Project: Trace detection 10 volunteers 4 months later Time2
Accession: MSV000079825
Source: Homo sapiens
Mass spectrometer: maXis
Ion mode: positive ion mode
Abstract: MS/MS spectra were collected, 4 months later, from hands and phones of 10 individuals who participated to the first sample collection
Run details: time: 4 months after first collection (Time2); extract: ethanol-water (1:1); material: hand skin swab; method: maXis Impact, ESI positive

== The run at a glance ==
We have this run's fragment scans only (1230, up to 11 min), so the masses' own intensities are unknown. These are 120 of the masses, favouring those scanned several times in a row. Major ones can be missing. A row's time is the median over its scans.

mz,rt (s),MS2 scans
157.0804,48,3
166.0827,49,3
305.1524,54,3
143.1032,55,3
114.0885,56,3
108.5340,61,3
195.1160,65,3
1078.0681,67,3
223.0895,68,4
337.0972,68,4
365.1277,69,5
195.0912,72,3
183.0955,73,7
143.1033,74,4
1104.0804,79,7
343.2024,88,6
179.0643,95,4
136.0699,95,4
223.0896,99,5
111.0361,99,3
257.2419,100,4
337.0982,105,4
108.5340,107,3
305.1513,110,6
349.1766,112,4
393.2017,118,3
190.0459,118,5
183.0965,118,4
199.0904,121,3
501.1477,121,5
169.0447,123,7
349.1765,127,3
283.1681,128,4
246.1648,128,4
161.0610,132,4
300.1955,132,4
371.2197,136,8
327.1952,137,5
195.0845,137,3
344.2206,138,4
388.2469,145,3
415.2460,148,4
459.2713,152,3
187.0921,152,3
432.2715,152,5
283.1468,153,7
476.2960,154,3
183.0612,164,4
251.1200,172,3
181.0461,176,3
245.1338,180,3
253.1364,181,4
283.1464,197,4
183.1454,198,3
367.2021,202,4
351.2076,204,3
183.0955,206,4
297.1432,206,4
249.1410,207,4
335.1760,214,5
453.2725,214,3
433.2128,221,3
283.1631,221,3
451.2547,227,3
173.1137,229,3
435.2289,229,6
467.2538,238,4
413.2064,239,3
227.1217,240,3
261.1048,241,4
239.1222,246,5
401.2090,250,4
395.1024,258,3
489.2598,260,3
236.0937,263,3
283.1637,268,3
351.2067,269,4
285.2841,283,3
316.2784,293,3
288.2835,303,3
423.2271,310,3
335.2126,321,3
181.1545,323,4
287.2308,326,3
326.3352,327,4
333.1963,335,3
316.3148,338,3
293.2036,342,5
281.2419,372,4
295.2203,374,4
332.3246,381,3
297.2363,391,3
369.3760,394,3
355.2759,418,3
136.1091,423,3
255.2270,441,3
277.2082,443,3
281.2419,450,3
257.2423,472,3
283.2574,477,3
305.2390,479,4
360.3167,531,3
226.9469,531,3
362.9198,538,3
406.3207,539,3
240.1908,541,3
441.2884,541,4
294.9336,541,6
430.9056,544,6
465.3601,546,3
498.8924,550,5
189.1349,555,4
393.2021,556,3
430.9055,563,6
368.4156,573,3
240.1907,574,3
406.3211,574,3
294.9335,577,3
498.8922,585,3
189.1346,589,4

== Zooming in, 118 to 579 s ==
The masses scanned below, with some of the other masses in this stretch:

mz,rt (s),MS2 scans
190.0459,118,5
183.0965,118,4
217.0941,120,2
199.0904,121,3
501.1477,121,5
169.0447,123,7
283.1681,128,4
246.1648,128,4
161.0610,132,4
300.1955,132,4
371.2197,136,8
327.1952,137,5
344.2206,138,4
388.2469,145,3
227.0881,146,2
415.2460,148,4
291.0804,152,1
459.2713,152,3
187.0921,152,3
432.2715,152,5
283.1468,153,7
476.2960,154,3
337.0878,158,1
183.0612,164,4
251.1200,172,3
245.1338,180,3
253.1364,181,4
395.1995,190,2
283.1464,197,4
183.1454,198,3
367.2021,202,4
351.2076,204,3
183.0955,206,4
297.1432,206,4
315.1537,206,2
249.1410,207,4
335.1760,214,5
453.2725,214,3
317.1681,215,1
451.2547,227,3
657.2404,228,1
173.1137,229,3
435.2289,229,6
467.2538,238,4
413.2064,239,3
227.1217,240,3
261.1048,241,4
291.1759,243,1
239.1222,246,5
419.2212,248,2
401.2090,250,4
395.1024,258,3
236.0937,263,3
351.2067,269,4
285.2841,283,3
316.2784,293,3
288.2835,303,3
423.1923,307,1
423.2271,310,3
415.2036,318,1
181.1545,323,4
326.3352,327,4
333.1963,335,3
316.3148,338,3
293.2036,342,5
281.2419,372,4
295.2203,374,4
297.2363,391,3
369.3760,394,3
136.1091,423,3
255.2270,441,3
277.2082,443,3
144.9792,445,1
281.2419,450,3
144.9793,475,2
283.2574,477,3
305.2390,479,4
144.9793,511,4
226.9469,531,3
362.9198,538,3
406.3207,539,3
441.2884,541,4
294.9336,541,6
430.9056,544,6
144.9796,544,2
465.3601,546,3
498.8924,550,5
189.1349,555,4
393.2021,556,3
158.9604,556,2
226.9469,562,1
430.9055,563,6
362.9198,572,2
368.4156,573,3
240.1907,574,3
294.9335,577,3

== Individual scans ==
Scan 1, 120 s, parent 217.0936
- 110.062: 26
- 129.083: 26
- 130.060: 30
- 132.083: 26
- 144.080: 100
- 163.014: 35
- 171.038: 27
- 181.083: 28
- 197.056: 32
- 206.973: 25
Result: Tentative composition C12H13N2O2+. A better scan would help confirm this. Much of the strong signal is not assigned to this ion.

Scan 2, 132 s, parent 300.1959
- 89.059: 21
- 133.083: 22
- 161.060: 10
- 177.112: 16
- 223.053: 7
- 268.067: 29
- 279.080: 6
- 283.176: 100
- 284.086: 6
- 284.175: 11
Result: Tentative composition C19H26NO2+. Much of the strong signal is not assigned to this ion.

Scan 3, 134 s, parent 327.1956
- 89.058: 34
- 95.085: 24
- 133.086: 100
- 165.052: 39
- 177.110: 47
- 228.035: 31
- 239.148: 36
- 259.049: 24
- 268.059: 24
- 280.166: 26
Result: Tentative composition C18H31O3S+. The call may need more than this one scan. Much of the strong signal is not assigned to this ion.

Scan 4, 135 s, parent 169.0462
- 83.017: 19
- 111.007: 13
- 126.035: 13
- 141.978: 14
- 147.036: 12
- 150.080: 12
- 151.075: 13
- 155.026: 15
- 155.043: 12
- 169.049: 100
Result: Tentative composition C6H10NaO4+. The call may need more than this one scan. Much of the strong signal is not assigned to this ion.

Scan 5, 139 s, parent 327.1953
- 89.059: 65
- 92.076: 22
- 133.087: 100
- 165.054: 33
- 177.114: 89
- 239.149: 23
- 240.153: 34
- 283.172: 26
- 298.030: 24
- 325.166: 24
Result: Tentative composition C18H31O3S+. The call may need more than this one scan.

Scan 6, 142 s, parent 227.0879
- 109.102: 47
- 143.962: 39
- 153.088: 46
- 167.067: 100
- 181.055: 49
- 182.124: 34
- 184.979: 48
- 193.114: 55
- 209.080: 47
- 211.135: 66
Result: Tentative composition C11H15O5+. A better scan would help confirm this. Much of the strong signal is not assigned to this ion.

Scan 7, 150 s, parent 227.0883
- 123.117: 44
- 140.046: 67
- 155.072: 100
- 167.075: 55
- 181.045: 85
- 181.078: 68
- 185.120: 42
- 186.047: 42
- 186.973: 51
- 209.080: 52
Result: Tentative composition C11H15O5+. A better scan would help confirm this. Much of the strong signal is not assigned to this ion.

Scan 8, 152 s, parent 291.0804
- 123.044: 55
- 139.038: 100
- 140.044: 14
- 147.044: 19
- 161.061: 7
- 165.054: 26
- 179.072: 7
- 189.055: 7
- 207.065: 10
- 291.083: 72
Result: Likely formula C15H14O6 ([M+H]+, ion C15H15O6+).
Annotated peaks: 291.083 = C15H15O6+ precursor | 207.065 = C11H11O4+ (C4H4O2 lost) | 189.055 = C11H9O3+ | 179.072 = C10H11O3+ | 165.054 = C9H9O3+ | 161.061 = C10H9O2+ | 147.044 = C9H7O2+ | 139.038 = C7H7O3+ | 123.044 = C7H7O2+

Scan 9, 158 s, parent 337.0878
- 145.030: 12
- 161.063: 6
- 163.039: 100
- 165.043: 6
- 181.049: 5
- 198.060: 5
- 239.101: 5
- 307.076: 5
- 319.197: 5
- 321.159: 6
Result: Tentative composition C16H17O8+. A better scan would help confirm this.
Annotated peaks: 181.049 = C9H9O4+ | 163.039 = C9H7O3+

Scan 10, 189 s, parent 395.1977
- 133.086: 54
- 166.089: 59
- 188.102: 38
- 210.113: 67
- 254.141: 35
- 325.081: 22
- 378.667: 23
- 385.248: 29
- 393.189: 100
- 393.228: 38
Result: Tentative composition C19H32NaO7+. Another ion of the same compound would help confirm this.

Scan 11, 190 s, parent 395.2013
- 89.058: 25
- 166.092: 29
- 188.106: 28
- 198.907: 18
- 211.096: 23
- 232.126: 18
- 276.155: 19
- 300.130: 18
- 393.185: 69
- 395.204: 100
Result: Ion formula C19H32NaO7+; adduct and structure open. Another ion of the same compound would help confirm this.

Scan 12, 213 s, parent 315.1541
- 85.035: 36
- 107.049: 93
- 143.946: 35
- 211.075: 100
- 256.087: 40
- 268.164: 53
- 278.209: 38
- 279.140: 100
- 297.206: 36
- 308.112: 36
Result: Tentative composition C19H23O4+. A better scan would help confirm this. Much of the strong signal is not assigned to this ion.

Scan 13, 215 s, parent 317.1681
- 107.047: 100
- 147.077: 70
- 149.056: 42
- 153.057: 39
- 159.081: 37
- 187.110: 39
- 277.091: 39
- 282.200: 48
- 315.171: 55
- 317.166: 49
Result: Tentative composition C14H25N2O6+. The call may need more than this one scan.

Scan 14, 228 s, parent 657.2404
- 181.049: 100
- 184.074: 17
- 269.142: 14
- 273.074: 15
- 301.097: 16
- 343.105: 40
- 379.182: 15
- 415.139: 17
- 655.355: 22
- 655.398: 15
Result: Tentative composition C30H41O16+.
Annotated peaks: 343.105 = C15H19O9+ | 301.097 = C24H13+ | 273.074 = C15H13O5+ | 181.049 = C9H9O4+

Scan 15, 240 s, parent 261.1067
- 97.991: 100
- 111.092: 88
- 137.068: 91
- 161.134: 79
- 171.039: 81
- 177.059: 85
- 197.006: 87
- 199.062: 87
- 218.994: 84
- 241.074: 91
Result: Tentative composition C13H18NaO4+. Another ion of the same compound would help confirm this. Much of the strong signal is not assigned to this ion.

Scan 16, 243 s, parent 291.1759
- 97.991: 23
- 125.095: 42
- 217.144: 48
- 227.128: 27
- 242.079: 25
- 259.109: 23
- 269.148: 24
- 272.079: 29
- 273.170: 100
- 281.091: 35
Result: Tentative composition C14H27O6+. A better scan would help confirm this. Much of the strong signal is not assigned to this ion.

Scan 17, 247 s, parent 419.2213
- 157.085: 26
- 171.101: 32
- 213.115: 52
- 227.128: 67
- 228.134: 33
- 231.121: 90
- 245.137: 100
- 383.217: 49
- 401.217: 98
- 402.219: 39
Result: Tentative composition C20H35O9+.
Annotated peaks: 401.217 = C20H33O8+ (H2O lost) | 245.137 = C12H21O5+ | 231.121 = C11H19O5+ | 227.128 = C12H19O4+ | 171.101 = C9H15O3+ | 157.085 = C8H13O3+

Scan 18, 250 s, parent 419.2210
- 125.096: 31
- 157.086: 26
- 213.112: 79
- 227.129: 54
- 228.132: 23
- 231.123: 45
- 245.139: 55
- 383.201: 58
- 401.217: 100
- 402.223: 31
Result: Tentative composition C20H35O9+.
Annotated peaks: 401.217 = C20H33O8+ (H2O lost) | 245.139 = C12H21O5+ | 231.123 = C11H19O5+ | 227.129 = C12H19O4+ | 213.112 = C11H17O4+ | 157.086 = C8H13O3+ | 125.096 = C8H13O+

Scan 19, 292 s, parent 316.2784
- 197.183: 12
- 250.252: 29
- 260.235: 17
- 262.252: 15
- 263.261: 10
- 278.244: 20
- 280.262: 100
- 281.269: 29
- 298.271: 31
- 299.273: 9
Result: Tentative composition C18H38NO3+.
Annotated peaks: 298.271 = C18H36NO2+ (H2O lost) | 280.262 = C18H34NO+ (2 H2O lost) | 262.252 = C18H32N+ (3 H2O lost) | 250.252 = C17H32N+

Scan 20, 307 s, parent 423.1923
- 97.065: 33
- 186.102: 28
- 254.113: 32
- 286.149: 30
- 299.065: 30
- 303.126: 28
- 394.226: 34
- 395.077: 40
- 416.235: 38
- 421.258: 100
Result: Tentative composition C20H32NaO8+. Another ion of the same compound would help confirm this.

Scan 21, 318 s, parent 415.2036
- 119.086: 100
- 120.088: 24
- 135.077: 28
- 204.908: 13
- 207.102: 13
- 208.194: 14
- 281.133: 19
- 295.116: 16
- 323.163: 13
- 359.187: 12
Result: Tentative composition C22H32NaO6+. A better scan would help confirm this.
Annotated peaks: 359.187 = C21H27O5+ | 281.133 = C13H22NaO5+ | 207.102 = C12H15O3+ | 135.077 = C7H12NaO+ | 119.086 = C9H11+
Candidates for C22H32O6 [M+Na]+, with the chance of each: CC(=O)OCC(=CC(=O)O)CCC1C(C=O)=CC(O)C2C(C)(C)CCCC12C, p=0.11 | something else, p=0.89

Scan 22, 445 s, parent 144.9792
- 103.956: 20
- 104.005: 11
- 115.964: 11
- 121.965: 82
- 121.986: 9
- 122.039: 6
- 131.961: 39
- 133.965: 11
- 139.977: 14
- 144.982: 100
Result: Reads as inorganic or metal-containing ion.

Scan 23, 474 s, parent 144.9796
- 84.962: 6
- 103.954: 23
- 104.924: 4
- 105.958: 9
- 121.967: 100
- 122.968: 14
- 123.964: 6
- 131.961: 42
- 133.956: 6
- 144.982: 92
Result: Reads as inorganic or metal-containing ion.

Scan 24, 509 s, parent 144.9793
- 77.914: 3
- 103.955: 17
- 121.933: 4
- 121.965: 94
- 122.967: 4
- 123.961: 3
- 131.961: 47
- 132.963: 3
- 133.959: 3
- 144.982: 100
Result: Reads as inorganic or metal-containing ion.

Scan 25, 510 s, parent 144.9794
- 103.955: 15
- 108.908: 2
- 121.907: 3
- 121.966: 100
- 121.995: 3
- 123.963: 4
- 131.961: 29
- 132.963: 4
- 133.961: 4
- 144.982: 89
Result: Reads as inorganic or metal-containing ion.

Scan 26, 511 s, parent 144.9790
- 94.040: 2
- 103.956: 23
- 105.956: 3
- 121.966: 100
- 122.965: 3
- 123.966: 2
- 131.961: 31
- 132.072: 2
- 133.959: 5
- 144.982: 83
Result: Reads as inorganic or metal-containing ion.

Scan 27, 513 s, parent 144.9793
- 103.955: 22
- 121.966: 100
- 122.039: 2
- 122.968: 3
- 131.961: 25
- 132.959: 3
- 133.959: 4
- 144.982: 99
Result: Reads as inorganic or metal-containing ion.

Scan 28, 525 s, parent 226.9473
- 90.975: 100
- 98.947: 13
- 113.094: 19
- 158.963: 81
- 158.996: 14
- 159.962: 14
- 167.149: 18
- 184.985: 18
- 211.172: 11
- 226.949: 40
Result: Reads as inorganic or metal-containing ion. A better scan would help confirm this.

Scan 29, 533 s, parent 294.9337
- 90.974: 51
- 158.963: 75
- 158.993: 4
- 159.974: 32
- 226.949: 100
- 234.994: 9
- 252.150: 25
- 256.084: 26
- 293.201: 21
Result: Probably not a sample metabolite as such: salt cluster ion, C4H4O8Na5+. A better scan would help confirm this.

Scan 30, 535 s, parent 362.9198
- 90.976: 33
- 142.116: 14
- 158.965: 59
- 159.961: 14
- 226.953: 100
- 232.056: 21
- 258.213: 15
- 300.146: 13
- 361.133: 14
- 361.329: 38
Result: Reads as inorganic or metal-containing ion. A better scan would help confirm this.

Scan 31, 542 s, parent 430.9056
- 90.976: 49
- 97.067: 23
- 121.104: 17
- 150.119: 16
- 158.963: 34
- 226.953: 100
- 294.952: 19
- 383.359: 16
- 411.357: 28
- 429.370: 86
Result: Reads as inorganic or metal-containing ion. A better scan would help confirm this.

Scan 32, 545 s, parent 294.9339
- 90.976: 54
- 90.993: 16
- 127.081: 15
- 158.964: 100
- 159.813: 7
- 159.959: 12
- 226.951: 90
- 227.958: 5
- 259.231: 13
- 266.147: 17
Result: Reads as inorganic or metal-containing ion.

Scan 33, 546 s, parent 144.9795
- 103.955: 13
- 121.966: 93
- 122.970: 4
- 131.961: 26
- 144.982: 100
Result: Reads as inorganic or metal-containing ion.

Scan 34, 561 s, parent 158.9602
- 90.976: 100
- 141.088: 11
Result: Reads as inorganic or metal-containing ion. A better scan would help confirm this.

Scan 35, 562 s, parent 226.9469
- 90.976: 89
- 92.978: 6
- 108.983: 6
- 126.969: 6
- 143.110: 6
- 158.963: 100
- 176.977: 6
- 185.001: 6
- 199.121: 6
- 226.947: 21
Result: Reads as inorganic or metal-containing ion. A better scan would help confirm this.

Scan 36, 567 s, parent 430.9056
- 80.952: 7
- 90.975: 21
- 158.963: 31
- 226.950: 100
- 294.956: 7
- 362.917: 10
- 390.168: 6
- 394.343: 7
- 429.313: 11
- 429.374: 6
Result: Reads as inorganic or metal-containing ion.

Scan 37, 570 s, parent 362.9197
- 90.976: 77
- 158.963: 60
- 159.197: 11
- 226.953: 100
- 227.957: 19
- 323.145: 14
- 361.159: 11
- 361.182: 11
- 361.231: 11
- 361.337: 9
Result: Reads as inorganic or metal-containing ion.

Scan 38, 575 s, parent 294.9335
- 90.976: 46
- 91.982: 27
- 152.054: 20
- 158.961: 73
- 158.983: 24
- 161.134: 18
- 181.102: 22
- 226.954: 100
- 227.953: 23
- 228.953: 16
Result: Reads as inorganic or metal-containing ion.

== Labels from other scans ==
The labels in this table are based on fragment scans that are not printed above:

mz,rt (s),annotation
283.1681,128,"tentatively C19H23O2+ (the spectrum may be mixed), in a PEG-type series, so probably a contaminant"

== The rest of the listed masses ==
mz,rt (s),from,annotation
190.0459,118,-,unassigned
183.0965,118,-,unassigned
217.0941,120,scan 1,tentatively C12H13N2O2+ (the spectrum may be mixed)
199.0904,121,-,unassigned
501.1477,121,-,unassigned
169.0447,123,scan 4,tentatively C6H10NaO4+ (the spectrum may be mixed)
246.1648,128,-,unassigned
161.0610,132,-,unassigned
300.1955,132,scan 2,"tentatively C19H26NO2+ (the spectrum may be mixed), in a PEG-type series, so probably a contaminant"
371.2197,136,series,"probably a PEG-type polymer or detergent, in a series with steps of C2H4O"
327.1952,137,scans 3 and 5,"tentatively C18H31O3S+ (the spectrum may be mixed), in a PEG-type series, so probably a contaminant"
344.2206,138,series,"probably a PEG-type polymer or detergent, in a series with steps of C2H4O"
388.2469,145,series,"probably a PEG-type polymer or detergent, in a series with steps of C2H4O"
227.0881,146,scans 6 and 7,tentatively C11H15O5+ (the spectrum may be mixed)
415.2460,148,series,"probably a PEG-type polymer or detergent, in a series with steps of C2H4O"
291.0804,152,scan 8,probably C15H14O6 [M+H]+
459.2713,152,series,"probably a PEG-type polymer or detergent, in a series with steps of C2H4O"
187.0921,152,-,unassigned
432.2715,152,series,"probably a PEG-type polymer or detergent, in a series with steps of C2H4O"
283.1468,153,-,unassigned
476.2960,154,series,"probably a PEG-type polymer or detergent, in a series with steps of C2H4O"
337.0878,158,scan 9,tentatively C16H17O8+
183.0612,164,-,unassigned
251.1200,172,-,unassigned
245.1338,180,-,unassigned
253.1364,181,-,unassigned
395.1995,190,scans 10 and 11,tentatively C19H32NaO7+
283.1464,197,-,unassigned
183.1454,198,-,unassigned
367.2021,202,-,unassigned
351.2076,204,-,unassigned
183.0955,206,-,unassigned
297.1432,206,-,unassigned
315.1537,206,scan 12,tentatively C19H23O4+ (the spectrum may be mixed)
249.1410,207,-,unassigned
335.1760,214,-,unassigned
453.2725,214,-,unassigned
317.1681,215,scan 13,tentatively C14H25N2O6+
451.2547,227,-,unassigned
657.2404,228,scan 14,tentatively C30H41O16+
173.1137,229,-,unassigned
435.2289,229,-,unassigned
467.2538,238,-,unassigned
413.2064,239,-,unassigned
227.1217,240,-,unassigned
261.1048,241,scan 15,tentatively C13H18NaO4+ (the spectrum may be mixed)
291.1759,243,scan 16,tentatively C14H27O6+ (the spectrum may be mixed)
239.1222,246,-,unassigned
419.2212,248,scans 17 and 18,tentatively C20H35O9+
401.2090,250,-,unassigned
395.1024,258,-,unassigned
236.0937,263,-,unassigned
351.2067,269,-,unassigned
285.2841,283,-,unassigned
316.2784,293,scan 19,tentatively C18H38NO3+
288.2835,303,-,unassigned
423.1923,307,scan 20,tentatively C20H32NaO8+
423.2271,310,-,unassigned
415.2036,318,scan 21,tentatively C22H32NaO6+
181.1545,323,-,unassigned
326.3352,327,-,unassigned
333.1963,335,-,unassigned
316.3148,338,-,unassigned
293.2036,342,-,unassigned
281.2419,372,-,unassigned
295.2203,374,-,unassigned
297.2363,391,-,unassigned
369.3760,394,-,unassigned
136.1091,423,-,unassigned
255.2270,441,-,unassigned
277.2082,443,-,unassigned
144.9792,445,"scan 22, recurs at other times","probably an inorganic or metal-containing ion (perhaps background, or a peak's tail)"
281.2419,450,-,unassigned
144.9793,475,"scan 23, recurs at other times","probably an inorganic or metal-containing ion (perhaps background, or a peak's tail)"
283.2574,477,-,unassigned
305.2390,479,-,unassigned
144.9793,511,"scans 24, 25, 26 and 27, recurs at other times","probably an inorganic or metal-containing ion (perhaps background, or a peak's tail)"
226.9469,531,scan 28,probably an inorganic or metal-containing ion
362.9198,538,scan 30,probably an inorganic or metal-containing ion
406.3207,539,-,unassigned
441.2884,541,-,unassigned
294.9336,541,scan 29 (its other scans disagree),probably a salt cluster ion
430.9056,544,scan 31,probably an inorganic or metal-containing ion
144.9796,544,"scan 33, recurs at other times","probably an inorganic or metal-containing ion (perhaps background, or a peak's tail)"
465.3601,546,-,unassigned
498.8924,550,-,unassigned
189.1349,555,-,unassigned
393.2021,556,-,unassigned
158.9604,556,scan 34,probably an inorganic or metal-containing ion
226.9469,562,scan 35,probably an inorganic or metal-containing ion
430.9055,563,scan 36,probably an inorganic or metal-containing ion
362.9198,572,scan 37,probably an inorganic or metal-containing ion
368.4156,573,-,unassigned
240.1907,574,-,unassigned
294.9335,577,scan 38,probably an inorganic or metal-containing ion